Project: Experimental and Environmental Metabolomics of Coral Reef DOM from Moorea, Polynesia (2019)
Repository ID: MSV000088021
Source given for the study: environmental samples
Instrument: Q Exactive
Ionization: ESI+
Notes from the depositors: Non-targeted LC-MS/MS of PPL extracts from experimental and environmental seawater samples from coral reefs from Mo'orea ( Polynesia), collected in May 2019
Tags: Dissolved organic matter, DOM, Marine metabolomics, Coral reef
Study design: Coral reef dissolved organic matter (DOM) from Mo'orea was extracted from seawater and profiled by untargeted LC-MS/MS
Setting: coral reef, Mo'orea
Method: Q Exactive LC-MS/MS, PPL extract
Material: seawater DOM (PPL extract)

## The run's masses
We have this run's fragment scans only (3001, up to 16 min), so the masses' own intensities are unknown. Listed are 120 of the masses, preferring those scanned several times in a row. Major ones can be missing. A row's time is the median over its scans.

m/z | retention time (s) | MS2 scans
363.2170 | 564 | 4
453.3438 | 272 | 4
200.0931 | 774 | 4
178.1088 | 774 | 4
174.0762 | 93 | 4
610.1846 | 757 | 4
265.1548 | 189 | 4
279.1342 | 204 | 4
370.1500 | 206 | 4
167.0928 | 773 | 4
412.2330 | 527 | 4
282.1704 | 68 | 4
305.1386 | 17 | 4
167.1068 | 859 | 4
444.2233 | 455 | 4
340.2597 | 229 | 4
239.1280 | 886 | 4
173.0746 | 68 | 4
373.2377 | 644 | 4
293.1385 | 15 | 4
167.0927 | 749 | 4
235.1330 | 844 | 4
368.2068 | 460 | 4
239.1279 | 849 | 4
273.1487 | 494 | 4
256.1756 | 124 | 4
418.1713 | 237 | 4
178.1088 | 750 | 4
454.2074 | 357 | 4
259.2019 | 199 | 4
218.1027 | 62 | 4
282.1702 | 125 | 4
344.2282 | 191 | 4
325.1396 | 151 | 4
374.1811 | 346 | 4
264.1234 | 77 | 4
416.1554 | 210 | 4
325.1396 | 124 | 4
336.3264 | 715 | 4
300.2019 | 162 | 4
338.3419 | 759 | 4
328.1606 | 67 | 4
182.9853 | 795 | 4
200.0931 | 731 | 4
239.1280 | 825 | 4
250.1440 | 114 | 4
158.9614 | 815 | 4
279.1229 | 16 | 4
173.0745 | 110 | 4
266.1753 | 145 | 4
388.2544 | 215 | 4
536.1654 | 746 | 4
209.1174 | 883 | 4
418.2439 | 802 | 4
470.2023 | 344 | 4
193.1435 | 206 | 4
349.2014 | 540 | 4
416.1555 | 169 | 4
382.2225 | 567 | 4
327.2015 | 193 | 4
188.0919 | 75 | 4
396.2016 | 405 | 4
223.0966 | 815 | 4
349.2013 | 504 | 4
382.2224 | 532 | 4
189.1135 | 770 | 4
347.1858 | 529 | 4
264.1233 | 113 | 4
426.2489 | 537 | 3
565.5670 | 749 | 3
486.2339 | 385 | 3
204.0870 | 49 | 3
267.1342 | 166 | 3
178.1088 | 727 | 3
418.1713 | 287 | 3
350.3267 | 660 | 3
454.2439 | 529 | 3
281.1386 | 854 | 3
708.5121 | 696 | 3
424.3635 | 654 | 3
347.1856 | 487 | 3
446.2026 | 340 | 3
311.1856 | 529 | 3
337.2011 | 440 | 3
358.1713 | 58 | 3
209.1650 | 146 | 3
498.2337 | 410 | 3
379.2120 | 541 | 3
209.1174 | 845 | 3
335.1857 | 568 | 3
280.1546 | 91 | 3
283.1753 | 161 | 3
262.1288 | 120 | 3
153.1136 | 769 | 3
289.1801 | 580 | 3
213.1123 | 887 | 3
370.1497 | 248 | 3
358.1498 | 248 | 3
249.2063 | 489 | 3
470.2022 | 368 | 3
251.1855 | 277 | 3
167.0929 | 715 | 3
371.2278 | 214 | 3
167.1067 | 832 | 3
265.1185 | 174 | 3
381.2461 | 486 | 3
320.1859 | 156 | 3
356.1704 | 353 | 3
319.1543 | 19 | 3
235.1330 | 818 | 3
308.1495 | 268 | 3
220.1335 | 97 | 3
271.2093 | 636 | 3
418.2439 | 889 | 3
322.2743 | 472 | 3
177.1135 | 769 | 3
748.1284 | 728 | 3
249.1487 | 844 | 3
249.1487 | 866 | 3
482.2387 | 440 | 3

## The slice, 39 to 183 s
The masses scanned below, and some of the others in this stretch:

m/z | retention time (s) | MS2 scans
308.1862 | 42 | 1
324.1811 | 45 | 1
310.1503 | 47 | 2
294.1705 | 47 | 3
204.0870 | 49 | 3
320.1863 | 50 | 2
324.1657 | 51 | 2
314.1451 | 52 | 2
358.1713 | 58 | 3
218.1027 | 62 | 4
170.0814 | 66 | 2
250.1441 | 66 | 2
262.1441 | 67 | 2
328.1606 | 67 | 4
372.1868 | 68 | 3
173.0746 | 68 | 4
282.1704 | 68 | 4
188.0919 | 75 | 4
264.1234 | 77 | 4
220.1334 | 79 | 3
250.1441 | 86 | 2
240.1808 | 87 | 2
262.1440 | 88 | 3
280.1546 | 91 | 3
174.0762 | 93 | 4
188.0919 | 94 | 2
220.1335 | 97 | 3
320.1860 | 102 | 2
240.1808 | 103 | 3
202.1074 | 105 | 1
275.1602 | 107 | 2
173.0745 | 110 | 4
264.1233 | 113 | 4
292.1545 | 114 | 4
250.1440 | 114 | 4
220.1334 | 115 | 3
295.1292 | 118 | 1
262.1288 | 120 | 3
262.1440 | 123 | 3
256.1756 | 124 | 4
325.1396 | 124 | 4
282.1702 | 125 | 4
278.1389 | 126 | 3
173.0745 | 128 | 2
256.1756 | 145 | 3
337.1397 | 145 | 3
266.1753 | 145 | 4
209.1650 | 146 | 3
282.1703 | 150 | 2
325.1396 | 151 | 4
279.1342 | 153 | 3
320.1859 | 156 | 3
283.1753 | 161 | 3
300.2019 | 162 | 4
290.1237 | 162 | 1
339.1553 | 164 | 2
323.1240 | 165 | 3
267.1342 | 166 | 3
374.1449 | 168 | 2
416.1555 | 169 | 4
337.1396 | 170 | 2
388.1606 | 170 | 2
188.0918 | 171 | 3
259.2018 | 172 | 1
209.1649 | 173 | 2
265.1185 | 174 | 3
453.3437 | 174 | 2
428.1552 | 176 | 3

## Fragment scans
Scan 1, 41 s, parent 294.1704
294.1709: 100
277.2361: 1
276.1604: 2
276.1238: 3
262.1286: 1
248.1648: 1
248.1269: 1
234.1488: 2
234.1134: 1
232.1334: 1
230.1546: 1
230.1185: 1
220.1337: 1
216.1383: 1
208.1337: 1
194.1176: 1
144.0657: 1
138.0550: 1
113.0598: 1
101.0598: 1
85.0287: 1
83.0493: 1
Composition C16H24NO4+; not identified further. A better scan would help confirm this.
Peak assignments:
  294.1709 C16H24NO4+ precursor
  276.1604 C16H22NO3+ loss of H2O
  248.1648 C15H22NO2+ loss of CH2O2
  234.1488 C14H20NO2+ loss of C2H4O2
  234.1134 C13H16NO3+ loss of C3H8O
  232.1334 C14H18NO2+ loss of C2H6O2
  230.1546 C15H20NO+ loss of CH2O2 + H2O
  230.1185 C14H16NO2+
  220.1337 C13H18NO2+ loss of C3H6O2
  216.1383 C14H18NO+ loss of C2H6O3
  208.1337 C12H18NO2+ loss of C4H6O2
  194.1176 C11H16NO2+
  144.0657 C6H10NO3+
  138.0550 C7H8NO2+
  113.0598 C6H9O2+
  101.0598 C5H9O2+
  85.0287 C4H5O2+
  83.0493 C5H7O+

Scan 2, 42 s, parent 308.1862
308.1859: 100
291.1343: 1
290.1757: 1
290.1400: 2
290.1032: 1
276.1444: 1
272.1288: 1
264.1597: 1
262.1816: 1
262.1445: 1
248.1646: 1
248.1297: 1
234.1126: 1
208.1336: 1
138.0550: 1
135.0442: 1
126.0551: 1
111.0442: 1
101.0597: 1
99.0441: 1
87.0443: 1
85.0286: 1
Composition C17H26NO4+; not identified further. A better scan would help confirm this.
Peak assignments:
  308.1859 C17H26NO4+ precursor
  290.1757 C17H24NO3+ loss of H2O
  264.1597 C15H22NO3+ loss of C2H4O
  262.1445 C15H20NO3+ loss of C2H6O
  248.1646 C15H22NO2+ loss of C2H4O2
  234.1126 C13H16NO3+ loss of C4H10O
  208.1336 C12H18NO2+
  138.0550 C7H8NO2+
  135.0442 C8H7O2+
  126.0551 C6H8NO2+
  111.0442 C6H7O2+
  101.0597 C5H9O2+
  99.0441 C5H7O2+
  87.0443 C4H7O2+
  85.0286 C4H5O2+

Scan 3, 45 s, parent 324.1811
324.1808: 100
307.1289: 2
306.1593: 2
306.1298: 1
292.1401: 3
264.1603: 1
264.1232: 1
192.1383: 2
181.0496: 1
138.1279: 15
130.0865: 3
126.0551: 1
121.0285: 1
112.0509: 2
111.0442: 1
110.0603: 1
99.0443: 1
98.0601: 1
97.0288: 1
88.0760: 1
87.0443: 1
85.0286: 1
Ion formula probably C17H26NO5+. A better scan would help confirm this.
Peak assignments:
  324.1808 C17H26NO5+ precursor
  264.1603 C15H22NO3+ loss of C2H4O2
  264.1232 C14H18NO4+ loss of C3H8O
  192.1383 C12H18NO+
  181.0496 C9H9O4+
  121.0285 C7H5O2+
  111.0442 C6H7O2+
  99.0443 C5H7O2+
  97.0288 C5H5O2+
  87.0443 C4H7O2+
  85.0286 C4H5O2+

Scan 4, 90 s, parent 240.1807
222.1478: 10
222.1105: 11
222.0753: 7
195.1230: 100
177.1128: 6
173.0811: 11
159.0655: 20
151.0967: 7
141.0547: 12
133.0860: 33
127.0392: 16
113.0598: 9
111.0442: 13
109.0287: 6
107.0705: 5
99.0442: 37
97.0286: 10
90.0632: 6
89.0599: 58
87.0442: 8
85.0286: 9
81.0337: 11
C10H26NO5+; most likely C10H22O5 as [M+NH4]+. No structure assigned.
Peak assignments:
  195.1230 C8H19O5+ loss of C2H7N
  177.1128 C8H17O4+
  151.0967 C6H15O4+ loss of C4H11NO
  113.0598 C6H9O2+
  111.0442 C6H7O2+
  107.0705 C4H11O3+
  99.0442 C5H7O2+
  97.0286 C5H5O2+
  89.0599 C4H9O2+
  87.0442 C4H7O2+
  85.0286 C4H5O2+
  81.0337 C5H5O+

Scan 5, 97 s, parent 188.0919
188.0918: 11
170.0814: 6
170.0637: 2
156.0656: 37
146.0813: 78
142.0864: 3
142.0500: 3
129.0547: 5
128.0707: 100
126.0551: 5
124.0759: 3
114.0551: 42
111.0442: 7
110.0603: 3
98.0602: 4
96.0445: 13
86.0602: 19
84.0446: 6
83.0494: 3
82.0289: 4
Composition C8H14NO4+; not identified further. Class: Organooxygen compounds.
Peak assignments:
  188.0918 C8H14NO4+ precursor
  170.0814 C8H12NO3+ loss of H2O
  156.0656 C7H10NO3+ loss of CH4O
  146.0813 C6H12NO3+ loss of C2H2O
  129.0547 C6H9O3+ loss of C2H5NO
  128.0707 C6H10NO2+ loss of C2H4O2
  126.0551 C6H8NO2+ loss of C2H6O2
  114.0551 C5H8NO2+ loss of C3H6O2
  111.0442 C6H7O2+ loss of C2H7NO2
  96.0445 C5H6NO+ loss of C3H8O3
  86.0602 C4H8NO+
  84.0446 C4H6NO+
  82.0289 C4H4NO+

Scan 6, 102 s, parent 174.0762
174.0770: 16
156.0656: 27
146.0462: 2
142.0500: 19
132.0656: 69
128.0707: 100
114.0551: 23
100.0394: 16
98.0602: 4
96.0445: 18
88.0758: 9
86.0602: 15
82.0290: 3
C7H12NO4+; most likely C7H11NO4 as [M+H]+. No structure assigned. Class: Carboxylic acids and derivatives.
Peak assignments:
  174.0770 C7H12NO4+ precursor
  156.0656 C7H10NO3+ loss of H2O
  142.0500 C6H8NO3+ loss of CH4O
  132.0656 C5H10NO3+ loss of C2H2O
  128.0707 C6H10NO2+ loss of CH2O2
  114.0551 C5H8NO2+ loss of C2H4O2
  100.0394 C4H6NO2+ loss of C3H6O2
  98.0602 C5H8NO+ loss of C2H4O3
  96.0445 C5H6NO+ loss of C2H6O3
  88.0758 C4H10NO+ loss of C3H2O3
  86.0602 C4H8NO+ loss of C3H4O3

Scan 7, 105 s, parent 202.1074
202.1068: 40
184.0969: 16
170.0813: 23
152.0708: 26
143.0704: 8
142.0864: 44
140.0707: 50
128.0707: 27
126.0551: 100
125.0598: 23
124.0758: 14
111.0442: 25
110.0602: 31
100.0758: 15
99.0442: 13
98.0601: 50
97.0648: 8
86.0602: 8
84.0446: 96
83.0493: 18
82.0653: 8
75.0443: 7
Composition C9H16NO4+; not identified further.
Peak assignments:
  202.1068 C9H16NO4+ precursor
  184.0969 C9H14NO3+ loss of H2O
  170.0813 C8H12NO3+ loss of CH4O
  152.0708 C8H10NO2+
  143.0704 C7H11O3+ loss of C2H5NO
  142.0864 C7H12NO2+ loss of C2H4O2
  140.0707 C7H10NO2+ loss of C2H6O2
  128.0707 C6H10NO2+ loss of C3H6O2
  126.0551 C6H8NO2+ loss of C3H8O2
  125.0598 C7H9O2+ loss of C2H7NO2
  124.0758 C7H10NO+ loss of C2H6O3
  111.0442 C6H7O2+ loss of C3H9NO2
  110.0602 C6H8NO+ loss of C3H8O3
  100.0758 C5H10NO+
  99.0442 C5H7O2+
  98.0601 C5H8NO+
  97.0648 C6H9O+
  86.0602 C4H8NO+
  84.0446 C4H6NO+
  83.0493 C5H7O+
  82.0653 C5H8N+
  75.0443 C3H7O2+

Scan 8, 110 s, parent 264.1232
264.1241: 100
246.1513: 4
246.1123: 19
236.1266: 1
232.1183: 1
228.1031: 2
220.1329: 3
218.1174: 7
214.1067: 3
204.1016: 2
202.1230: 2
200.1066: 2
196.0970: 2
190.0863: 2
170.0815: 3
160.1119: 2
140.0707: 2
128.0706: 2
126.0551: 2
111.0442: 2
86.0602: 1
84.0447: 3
Composition C14H18NO4+; not identified further.
Peak assignments:
  264.1241 C14H18NO4+ precursor
  246.1123 C14H16NO3+ loss of H2O
  228.1031 C14H14NO2+ loss of 2 H2O
  220.1329 C13H18NO2+ loss of CO2
  218.1174 C13H16NO2+ loss of CH2O2
  214.1067 C10H16NO4+ loss of C4H2
  204.1016 C12H14NO2+ loss of C2H4O2
  202.1230 C13H16NO+ loss of CH2O3
  200.1066 C13H14NO+ loss of CH2O2 + H2O
  196.0970 C10H14NO3+ loss of C4H4O
  190.0863 C11H12NO2+ loss of C3H6O2
  170.0815 C8H12NO3+ loss of C6H6O
  160.1119 C11H14N+
  140.0707 C7H10NO2+
  128.0706 C6H10NO2+
  126.0551 C6H8NO2+
  111.0442 C6H7O2+
  86.0602 C4H8NO+
  84.0447 C4H6NO+

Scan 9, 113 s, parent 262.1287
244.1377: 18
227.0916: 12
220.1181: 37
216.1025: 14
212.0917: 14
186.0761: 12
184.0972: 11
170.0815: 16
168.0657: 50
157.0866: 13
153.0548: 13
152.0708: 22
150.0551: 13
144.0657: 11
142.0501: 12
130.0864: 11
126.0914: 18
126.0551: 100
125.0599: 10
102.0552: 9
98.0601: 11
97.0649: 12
Composition C11H20NO6+; not identified further.
Peak assignments:
  227.0916 C11H15O5+ loss of H2O + NH3
  220.1181 C9H18NO5+ loss of C2H2O
  212.0917 C10H14NO4+
  186.0761 C8H12NO4+ loss of C3H8O2
  184.0972 C9H14NO3+ loss of C2H6O3
  170.0815 C8H12NO3+ loss of C3H8O3
  168.0657 C8H10NO3+
  157.0866 C8H13O3+
  153.0548 C8H9O3+
  152.0708 C8H10NO2+
  150.0551 C8H8NO2+
  144.0657 C6H10NO3+
  142.0501 C6H8NO3+
  130.0864 C6H12NO2+
  126.0914 C7H12NO+
  126.0551 C6H8NO2+
  125.0599 C7H9O2+
  102.0552 C4H8NO2+
  98.0601 C5H8NO+
  97.0649 C6H9O+

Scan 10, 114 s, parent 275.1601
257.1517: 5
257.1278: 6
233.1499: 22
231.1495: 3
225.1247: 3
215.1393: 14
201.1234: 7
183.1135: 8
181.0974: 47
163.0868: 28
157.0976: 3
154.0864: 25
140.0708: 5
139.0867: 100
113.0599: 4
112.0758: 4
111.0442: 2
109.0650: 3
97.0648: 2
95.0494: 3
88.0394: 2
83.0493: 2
Composition C12H23N2O5+; not identified further.
Peak assignments:
  233.1499 C10H21N2O4+ loss of C2H2O
  215.1393 C10H19N2O3+ loss of C2H4O2
  201.1234 C9H17N2O3+ loss of C3H6O2
  183.1135 C9H15N2O2+ loss of C3H8O3
  181.0974 C9H13N2O2+
  163.0868 C9H11N2O+
  154.0864 C8H12NO2+
  140.0708 C7H10NO2+
  139.0867 C7H11N2O+

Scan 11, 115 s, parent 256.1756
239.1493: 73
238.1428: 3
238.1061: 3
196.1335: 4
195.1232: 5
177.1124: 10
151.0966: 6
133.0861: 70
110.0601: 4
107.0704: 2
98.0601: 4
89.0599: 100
pentaethylene glycol, OCCOCCOCCOCCOCCO; C10H22O6, [M+NH4]+. No standard was run. Class: Organooxygen compounds.
Ranked candidates for C10H22O6 [M+NH4]+:
  pentaethylene glycol, OCCOCCOCCOCCOCCO (0.91)
  none of these (0.09)
Peak assignments:
  239.1493 C10H23O6+ loss of NH3
  195.1232 C8H19O5+ loss of C2H7NO
  177.1124 C8H17O4+
  151.0966 C6H15O4+
  89.0599 C4H9O2+

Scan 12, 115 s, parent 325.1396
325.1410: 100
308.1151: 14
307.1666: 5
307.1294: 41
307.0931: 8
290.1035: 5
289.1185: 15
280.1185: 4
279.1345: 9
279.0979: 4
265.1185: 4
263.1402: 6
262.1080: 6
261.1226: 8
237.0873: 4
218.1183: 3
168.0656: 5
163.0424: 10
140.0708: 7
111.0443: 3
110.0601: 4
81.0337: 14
Composition C15H21N2O6+; not identified further.
Peak assignments:
  325.1410 C15H21N2O6+ precursor
  307.1294 C15H19N2O5+ loss of H2O
  290.1035 C15H16NO5+ loss of H2O + NH3
  289.1185 C15H17N2O4+ loss of 2 H2O
  280.1185 C14H18NO5+ loss of CH3NO
  279.1345 C14H19N2O4+ loss of CH2O2
  279.0979 C13H15N2O5+ loss of C2H6O
  265.1185 C13H17N2O4+ loss of C2H4O2
  263.1402 C14H19N2O3+ loss of CH2O3
  262.1080 C14H16NO4+ loss of CH5NO2
  237.0873 C11H13N2O4+ loss of C4H8O2
  218.1183 C13H16NO2+
  168.0656 C8H10NO3+
  140.0708 C7H10NO2+
  111.0443 C6H7O2+
  110.0601 C6H8NO+
  81.0337 C5H5O+

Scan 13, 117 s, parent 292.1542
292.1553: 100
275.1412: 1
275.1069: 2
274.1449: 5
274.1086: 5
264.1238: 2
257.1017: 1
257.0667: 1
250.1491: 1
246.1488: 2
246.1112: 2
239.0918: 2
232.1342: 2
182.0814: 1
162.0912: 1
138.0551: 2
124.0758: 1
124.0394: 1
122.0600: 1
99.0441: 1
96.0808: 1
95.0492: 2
Composition C16H22NO4+; not identified further.
Ranked candidates for C16H21NO4 [M+H]+:
  COc1ccc(NC(=O)CC2(CC(=O)O)CCCC2)cc1 (0.13)
  CN(C(=O)CC1(CC(=O)O)CCCC1)c1ccc(O)cc1 (0.11)
  none of these (0.76)
Peak assignments:
  292.1553 C16H22NO4+ precursor
  274.1449 C16H20NO3+ loss of H2O
  264.1238 C14H18NO4+ loss of C2H4
  246.1488 C15H20NO2+ loss of CH2O2
  232.1342 C14H18NO2+ loss of C2H4O2
  182.0814 C9H12NO3+
  162.0912 C10H12NO+
  138.0551 C7H8NO2+
  124.0758 C7H10NO+
  124.0394 C6H6NO2+
  122.0600 C7H8NO+
  99.0441 C5H7O2+
  96.0808 C6H10N+
  95.0492 C6H7O+

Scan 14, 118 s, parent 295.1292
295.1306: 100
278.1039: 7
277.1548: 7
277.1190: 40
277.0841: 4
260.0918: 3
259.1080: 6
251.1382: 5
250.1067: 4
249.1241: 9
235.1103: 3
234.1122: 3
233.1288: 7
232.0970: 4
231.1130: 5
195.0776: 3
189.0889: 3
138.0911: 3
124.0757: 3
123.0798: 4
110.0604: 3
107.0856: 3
Composition C14H19N2O5+; not identified further.
Peak assignments:
  295.1306 C14H19N2O5+ precursor
  277.1190 C14H17N2O4+ loss of H2O
  260.0918 C14H14NO4+ loss of H2O + NH3
  259.1080 C14H15N2O3+ loss of 2 H2O
  250.1067 C13H16NO4+ loss of CH3NO
  249.1241 C13H17N2O3+ loss of CH2O2
  234.1122 C13H16NO3+ loss of CH3NO2
  233.1288 C13H17N2O2+ loss of CH2O3
  232.0970 C13H14NO3+ loss of CH5NO2
  231.1130 C13H15N2O2+ loss of CH2O2 + H2O
  195.0776 C9H11N2O3+
  138.0911 C8H12NO+
  124.0757 C7H10NO+
  123.0798 C8H11O+
  110.0604 C6H8NO+
  107.0856 C8H11+

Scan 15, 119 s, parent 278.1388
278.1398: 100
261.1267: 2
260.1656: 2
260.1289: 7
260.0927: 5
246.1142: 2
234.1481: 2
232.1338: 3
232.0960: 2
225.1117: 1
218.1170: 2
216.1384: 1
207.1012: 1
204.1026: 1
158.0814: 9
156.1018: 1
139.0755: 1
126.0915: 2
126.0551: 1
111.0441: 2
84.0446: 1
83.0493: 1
Composition C15H20NO4+; not identified further.
Peak assignments:
  278.1398 C15H20NO4+ precursor
  260.1289 C15H18NO3+ loss of H2O
  232.1338 C14H18NO2+ loss of CH2O2
  225.1117 C12H17O4+ loss of C3H3N
  218.1170 C13H16NO2+ loss of C2H4O2
  216.1384 C14H18NO+ loss of CH2O3
  207.1012 C12H15O3+ loss of C3H5NO
  204.1026 C12H14NO2+ loss of C3H6O2
  158.0814 C7H12NO3+
  156.1018 C8H14NO2+
  139.0755 C8H11O2+
  126.0915 C7H12NO+
  126.0551 C6H8NO2+
  111.0441 C6H7O2+
  84.0446 C4H6NO+
  83.0493 C5H7O+

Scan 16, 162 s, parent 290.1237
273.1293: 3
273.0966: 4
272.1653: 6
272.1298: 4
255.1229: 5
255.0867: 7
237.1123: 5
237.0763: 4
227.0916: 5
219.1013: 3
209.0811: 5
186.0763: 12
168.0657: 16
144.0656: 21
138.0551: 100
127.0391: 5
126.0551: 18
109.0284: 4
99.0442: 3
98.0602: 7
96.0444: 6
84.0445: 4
Composition C12H20NO7+; not identified further. Class: Organooxygen compounds.
Peak assignments:
  273.0966 C12H17O7+ loss of NH3
  255.0867 C12H15O6+ loss of H2O + NH3
  237.0763 C12H13O5+ loss of 2 H2O + NH3
  227.0916 C11H15O5+ loss of CH5NO2
  209.0811 C11H13O4+
  186.0763 C8H12NO4+
  168.0657 C8H10NO3+
  144.0656 C6H10NO3+
  138.0551 C7H8NO2+
  127.0391 C6H7O3+
  126.0551 C6H8NO2+
  109.0284 C6H5O2+
  98.0602 C5H8NO+
  96.0444 C5H6NO+
  84.0445 C4H6NO+

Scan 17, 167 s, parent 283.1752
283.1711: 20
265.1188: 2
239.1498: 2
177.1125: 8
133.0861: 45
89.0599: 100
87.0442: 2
[M+H]+ of Hexaethylene glycol (C12H26O7); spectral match. OCCOCCOCCOCCOCCOCCO Stereochemistry is not determined.
Peak assignments:
  239.1498 C10H23O6+ loss of C2H4O
  177.1125 C8H17O4+
  89.0599 C4H9O2+
  87.0442 C4H7O2+

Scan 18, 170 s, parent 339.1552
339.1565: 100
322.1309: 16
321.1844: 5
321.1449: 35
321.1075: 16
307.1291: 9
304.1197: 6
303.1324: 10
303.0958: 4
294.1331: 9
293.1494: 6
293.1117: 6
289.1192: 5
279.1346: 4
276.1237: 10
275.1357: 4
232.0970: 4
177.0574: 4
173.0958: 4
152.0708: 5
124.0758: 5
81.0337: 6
Composition C16H23N2O6+; not identified further.
Ranked candidates for C16H22N2O6 [M+H]+:
  Pyriferine b, C=C1CCC(OC)C(=O)C1=C(O)C1(C)NC(=O)CCC(N)C(=O)O1 (0.13)
  none of these (0.87)
Peak assignments:
  339.1565 C16H23N2O6+ precursor
  321.1449 C16H21N2O5+ loss of H2O
  307.1291 C15H19N2O5+ loss of CH4O
  294.1331 C15H20NO5+ loss of CH3NO
  293.1494 C15H21N2O4+ loss of CH2O2
  289.1192 C15H17N2O4+
  279.1346 C14H19N2O4+ loss of C2H4O2
  276.1237 C15H18NO4+ loss of CH5NO2
  232.0970 C13H14NO3+
  177.0574 C13H7N+•
  173.0958 C12H13O+
  152.0708 C8H10NO2+
  124.0758 C7H10NO+
  81.0337 C5H5O+

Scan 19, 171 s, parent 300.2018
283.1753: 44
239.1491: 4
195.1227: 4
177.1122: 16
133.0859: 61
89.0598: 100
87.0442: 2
Elutes with scan 17, and together they fit one molecule, C12H26O7, as [M+H]+ there and [M+NH4]+ here. Hexaethylene glycol, OCCOCCOCCOCCOCCOCCO; C12H26O7, [M+NH4]+. No standard was run.
Ranked candidates for C12H26O7 [M+NH4]+:
  Hexaethylene glycol, OCCOCCOCCOCCOCCOCCO (0.95)
  none of these (0.05)
Peak assignments:
  283.1753 C12H27O7+ loss of NH3
  89.0598 C4H9O2+

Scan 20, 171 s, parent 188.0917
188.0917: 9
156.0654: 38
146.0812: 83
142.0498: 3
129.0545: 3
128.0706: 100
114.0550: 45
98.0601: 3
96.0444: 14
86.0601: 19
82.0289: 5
C8H14NO4+; most likely C8H13NO4 as [M+H]+. No structure assigned.
Ranked candidates for C8H13NO4 [M+H]+:
  methyl (2S,4R)-1-acetyl-4-hydroxypyrrolidine-2-carboxylate, COC(=O)C1CC(O)CN1C(C)=O (0.09)
  methyl (Z)-2-acetamido-4-methoxybut-2-enoate, COCC=C(NC(C)=O)C(=O)OC (0.06)
  none of these (0.85)
Peak assignments:
  188.0917 C8H14NO4+ precursor
  156.0654 C7H10NO3+ loss of CH4O
  146.0812 C6H12NO3+ loss of C2H2O
  128.0706 C6H10NO2+ loss of C2H4O2
  114.0550 C5H8NO2+ loss of C3H6O2
  96.0444 C5H6NO+ loss of C3H8O3
  86.0601 C4H8NO+
  82.0289 C4H4NO+

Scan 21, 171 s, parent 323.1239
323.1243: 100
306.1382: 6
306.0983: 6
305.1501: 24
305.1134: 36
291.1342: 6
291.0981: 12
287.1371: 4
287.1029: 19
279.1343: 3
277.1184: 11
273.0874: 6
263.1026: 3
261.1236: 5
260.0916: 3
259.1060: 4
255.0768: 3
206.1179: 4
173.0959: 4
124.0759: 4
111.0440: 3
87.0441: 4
Composition C15H19N2O6+; not identified further.
Peak assignments:
  323.1243 C15H19N2O6+ precursor
  306.0983 C15H16NO6+ loss of NH3
  305.1134 C15H17N2O5+ loss of H2O
  291.0981 C14H15N2O5+ loss of CH4O
  287.1029 C15H15N2O4+ loss of 2 H2O
  279.1343 C14H19N2O4+ loss of CO2
  277.1184 C14H17N2O4+ loss of CH2O2
  273.0874 C14H13N2O4+
  263.1026 C13H15N2O4+ loss of C2H4O2
  261.1236 C14H17N2O3+ loss of CH2O3
  260.0916 C14H14NO4+ loss of CH5NO2
  259.1060 C11H17NO6+•
  255.0768 C14H11N2O3+
  206.1179 C12H16NO2+
  173.0959 C12H13O+
  124.0759 C7H10NO+
  111.0440 C6H7O2+
  87.0441 C4H7O2+

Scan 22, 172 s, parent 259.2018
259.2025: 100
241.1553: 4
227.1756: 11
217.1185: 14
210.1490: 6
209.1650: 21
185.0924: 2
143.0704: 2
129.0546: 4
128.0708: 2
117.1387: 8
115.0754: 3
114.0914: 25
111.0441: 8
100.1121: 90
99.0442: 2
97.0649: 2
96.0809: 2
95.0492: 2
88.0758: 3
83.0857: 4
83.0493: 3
C13H27N2O3+; most likely C13H26N2O3 as [M+H]+. No structure assigned. Class: Fatty Acyls.
Ranked candidates for C13H26N2O3 [M+H]+:
  methyl 6-(6-aminohexylamino)-6-oxohexanoate, COC(=O)CCCCC(=O)NCCCCCCN (0.45)
  7-(6-aminohexylamino)-7-oxoheptanoic acid, NCCCCCCNC(=O)CCCCCC(=O)O (0.18)
  none of these (0.37)
Peak assignments:
  259.2025 C13H27N2O3+ precursor
  227.1756 C12H23N2O2+ loss of CH4O
  210.1490 C12H20NO2+
  209.1650 C12H21N2O+
  117.1387 C6H17N2+
  114.0914 C6H12NO+
  111.0441 C6H7O2+
  100.1121 C6H14N+

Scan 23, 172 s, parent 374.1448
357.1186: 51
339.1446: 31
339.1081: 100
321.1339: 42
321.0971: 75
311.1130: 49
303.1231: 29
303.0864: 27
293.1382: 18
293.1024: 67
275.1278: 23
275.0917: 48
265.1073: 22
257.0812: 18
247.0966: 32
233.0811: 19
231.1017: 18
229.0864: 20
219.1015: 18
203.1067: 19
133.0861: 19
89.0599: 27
C16H24NO9+; most likely C16H20O9 as [M+NH4]+. No structure assigned.
Peak assignments:
  357.1186 C16H21O9+ loss of NH3
  339.1081 C16H19O8+ loss of H2O + NH3
  321.0971 C16H17O7+ loss of 2 H2O + NH3
  311.1130 C15H19O7+ loss of CH5NO2
  303.0864 C16H15O6+
  293.1024 C15H17O6+
  275.0917 C15H15O5+
  265.1073 C14H17O5+
  257.0812 C15H13O4+
  247.0966 C14H15O4+
  233.0811 C13H13O4+
  231.1017 C14H15O3+
  229.0864 C14H13O3+
  219.1015 C13H15O3+
  203.1067 C13H15O2+
  89.0599 C4H9O2+

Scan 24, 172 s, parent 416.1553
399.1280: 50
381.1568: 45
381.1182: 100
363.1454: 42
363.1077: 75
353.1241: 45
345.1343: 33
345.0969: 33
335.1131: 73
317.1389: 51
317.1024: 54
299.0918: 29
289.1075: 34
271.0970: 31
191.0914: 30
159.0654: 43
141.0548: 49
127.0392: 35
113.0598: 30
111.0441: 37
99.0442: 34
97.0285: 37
C18H26NO10+; most likely C18H22O10 as [M+NH4]+. No structure assigned.
Peak assignments:
  399.1280 C18H23O10+ loss of NH3
  381.1182 C18H21O9+ loss of H2O + NH3
  363.1077 C18H19O8+ loss of 2 H2O + NH3
  353.1241 C17H21O8+ loss of CH5NO2
  345.0969 C18H17O7+
  335.1131 C17H19O7+
  317.1024 C17H17O6+
  299.0918 C17H15O5+
  289.1075 C16H17O5+
  271.0970 C16H15O4+
  191.0914 C8H15O5+
  159.0654 C7H11O4+
  141.0548 C7H9O3+
  127.0392 C6H7O3+
  113.0598 C6H9O2+
  111.0441 C6H7O2+
  99.0442 C5H7O2+
  97.0285 C5H5O2+

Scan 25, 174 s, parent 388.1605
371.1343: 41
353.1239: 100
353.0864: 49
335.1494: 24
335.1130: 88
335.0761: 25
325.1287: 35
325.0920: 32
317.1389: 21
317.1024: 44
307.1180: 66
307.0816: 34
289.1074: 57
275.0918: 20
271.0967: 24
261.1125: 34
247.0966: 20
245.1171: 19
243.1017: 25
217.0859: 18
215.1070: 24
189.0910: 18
C17H26NO9+; most likely C17H22O9 as [M+NH4]+. No structure assigned. Class: Prenol lipids.
Peak assignments:
  371.1343 C17H23O9+ loss of NH3
  353.1239 C17H21O8+ loss of H2O + NH3
  335.1130 C17H19O7+ loss of 2 H2O + NH3
  325.1287 C16H21O7+ loss of CH5NO2
  325.0920 C15H17O8+
  317.1024 C17H17O6+
  307.1180 C16H19O6+
  307.0816 C15H15O7+
  289.1074 C16H17O5+
  275.0918 C15H15O5+
  271.0967 C16H15O4+
  261.1125 C15H17O4+
  247.0966 C14H15O4+
  245.1171 C15H17O3+
  243.1017 C15H15O3+
  215.1070 C14H15O2+
  189.0910 C12H13O2+

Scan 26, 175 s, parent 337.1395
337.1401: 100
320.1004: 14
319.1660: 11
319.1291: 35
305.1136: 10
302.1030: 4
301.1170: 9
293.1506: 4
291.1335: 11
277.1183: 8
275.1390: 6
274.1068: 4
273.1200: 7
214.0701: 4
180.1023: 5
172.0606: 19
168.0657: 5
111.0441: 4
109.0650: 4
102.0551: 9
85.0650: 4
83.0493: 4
Ion formula probably C16H21N2O6+.
Peak assignments:
  337.1401 C16H21N2O6+ precursor
  319.1291 C16H19N2O5+ loss of H2O
  305.1136 C15H17N2O5+ loss of CH4O
  302.1030 C16H16NO5+ loss of H2O + NH3
  293.1506 C15H21N2O4+ loss of CO2
  291.1335 C15H19N2O4+ loss of CH2O2
  277.1183 C14H17N2O4+ loss of C2H4O2
  275.1390 C15H19N2O3+ loss of CH2O3
  274.1068 C15H16NO4+ loss of CH5NO2
  180.1023 C10H14NO2+
  172.0606 C7H10NO4+
  168.0657 C8H10NO3+
  111.0441 C6H7O2+
  109.0650 C7H9O+
  102.0551 C4H8NO2+
  85.0650 C5H9O+
  83.0493 C5H7O+

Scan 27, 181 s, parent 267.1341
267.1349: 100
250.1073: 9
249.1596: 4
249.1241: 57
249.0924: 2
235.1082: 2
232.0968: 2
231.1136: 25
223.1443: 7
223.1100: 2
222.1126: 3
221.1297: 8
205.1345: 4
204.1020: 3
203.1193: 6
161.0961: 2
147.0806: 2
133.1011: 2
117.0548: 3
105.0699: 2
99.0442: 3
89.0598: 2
C13H19N2O4+; most likely C13H18N2O4 as [M+H]+. No structure assigned.
Peak assignments:
  267.1349 C13H19N2O4+ precursor
  250.1073 C13H16NO4+ loss of NH3
  249.1241 C13H17N2O3+ loss of H2O
  235.1082 C12H15N2O3+ loss of CH4O
  231.1136 C13H15N2O2+ loss of 2 H2O
  223.1443 C12H19N2O2+ loss of CO2
  222.1126 C12H16NO3+ loss of CH3NO
  205.1345 C12H17N2O+ loss of CH2O3
  204.1020 C12H14NO2+ loss of CH5NO2
  117.0548 C5H9O3+
  99.0442 C5H7O2+

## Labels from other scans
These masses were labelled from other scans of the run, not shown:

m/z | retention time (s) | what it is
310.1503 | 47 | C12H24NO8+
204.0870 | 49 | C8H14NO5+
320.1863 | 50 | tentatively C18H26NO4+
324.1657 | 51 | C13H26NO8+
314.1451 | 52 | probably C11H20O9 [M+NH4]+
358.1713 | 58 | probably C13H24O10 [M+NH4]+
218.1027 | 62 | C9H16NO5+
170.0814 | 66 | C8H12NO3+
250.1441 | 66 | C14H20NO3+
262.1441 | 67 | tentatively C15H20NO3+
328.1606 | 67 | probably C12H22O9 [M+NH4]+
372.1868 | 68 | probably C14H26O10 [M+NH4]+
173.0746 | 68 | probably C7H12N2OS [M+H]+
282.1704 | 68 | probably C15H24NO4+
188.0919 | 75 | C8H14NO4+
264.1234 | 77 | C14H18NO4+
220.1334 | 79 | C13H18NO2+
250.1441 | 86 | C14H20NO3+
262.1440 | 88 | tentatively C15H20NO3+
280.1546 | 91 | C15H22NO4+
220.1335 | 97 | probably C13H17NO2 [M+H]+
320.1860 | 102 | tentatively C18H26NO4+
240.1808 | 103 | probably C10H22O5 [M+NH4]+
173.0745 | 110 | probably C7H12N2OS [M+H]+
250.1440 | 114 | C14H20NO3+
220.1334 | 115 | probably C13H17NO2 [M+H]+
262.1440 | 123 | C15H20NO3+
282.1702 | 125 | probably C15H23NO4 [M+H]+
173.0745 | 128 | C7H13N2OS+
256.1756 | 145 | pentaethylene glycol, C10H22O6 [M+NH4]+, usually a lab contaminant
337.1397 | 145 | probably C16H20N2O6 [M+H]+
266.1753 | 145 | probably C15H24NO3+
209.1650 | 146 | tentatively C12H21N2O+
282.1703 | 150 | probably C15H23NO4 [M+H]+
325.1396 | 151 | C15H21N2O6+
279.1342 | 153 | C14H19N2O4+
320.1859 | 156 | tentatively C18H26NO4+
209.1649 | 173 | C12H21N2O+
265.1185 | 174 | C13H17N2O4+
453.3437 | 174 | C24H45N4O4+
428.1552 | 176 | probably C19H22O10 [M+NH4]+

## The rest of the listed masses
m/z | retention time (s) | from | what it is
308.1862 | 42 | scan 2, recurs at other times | probably C17H26NO4+ (perhaps background, or a peak's tail)
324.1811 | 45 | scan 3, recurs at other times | tentatively C17H26NO5+ (perhaps background, or a peak's tail)
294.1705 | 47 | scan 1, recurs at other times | probably C16H24NO4+ (perhaps background, or a peak's tail)
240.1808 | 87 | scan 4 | probably C10H22O5 [M+NH4]+
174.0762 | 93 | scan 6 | probably C7H11NO4 [M+H]+
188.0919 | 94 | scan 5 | C8H14NO4+
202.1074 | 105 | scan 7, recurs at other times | C9H16NO4+ (perhaps background, or a peak's tail)
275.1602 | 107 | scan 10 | C12H23N2O5+
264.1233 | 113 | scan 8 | C14H18NO4+
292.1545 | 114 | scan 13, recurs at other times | C16H22NO4+ (perhaps background, or a peak's tail)
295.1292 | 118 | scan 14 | C14H19N2O5+
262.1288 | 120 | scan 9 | C11H20NO6+
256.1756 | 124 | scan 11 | pentaethylene glycol, C10H22O6 [M+NH4]+, usually a lab contaminant
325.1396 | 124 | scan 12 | C15H21N2O6+
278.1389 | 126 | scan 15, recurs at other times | C15H20NO4+ (perhaps background, or a peak's tail)
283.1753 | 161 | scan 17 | putatively Hexaethylene glycol, C12H26O7 [M+H]+, usually a lab contaminant
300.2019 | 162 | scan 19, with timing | probably [M+NH4]+ of the molecule that gives 283.1753 (putatively Hexaethylene glycol), usually a lab contaminant
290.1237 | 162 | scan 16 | C12H20NO7+
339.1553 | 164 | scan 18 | C16H23N2O6+
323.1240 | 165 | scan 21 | C15H19N2O6+
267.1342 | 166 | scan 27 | probably C13H18N2O4 [M+H]+
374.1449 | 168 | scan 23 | probably C16H20O9 [M+NH4]+
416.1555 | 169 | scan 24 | probably C18H22O10 [M+NH4]+
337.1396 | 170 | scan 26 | tentatively C16H21N2O6+
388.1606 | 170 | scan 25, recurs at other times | probably C17H22O9 [M+NH4]+ (perhaps background, or a peak's tail)
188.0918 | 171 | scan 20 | probably C8H13NO4 [M+H]+
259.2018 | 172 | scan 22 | probably C13H26N2O3 [M+H]+

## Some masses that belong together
- At 161 s, 2 masses probably come from one molecule, putatively Hexaethylene glycol (C12H26O7), usually a lab contaminant: 283.1753 [M+H]+ and 300.2019 [M+NH4]+.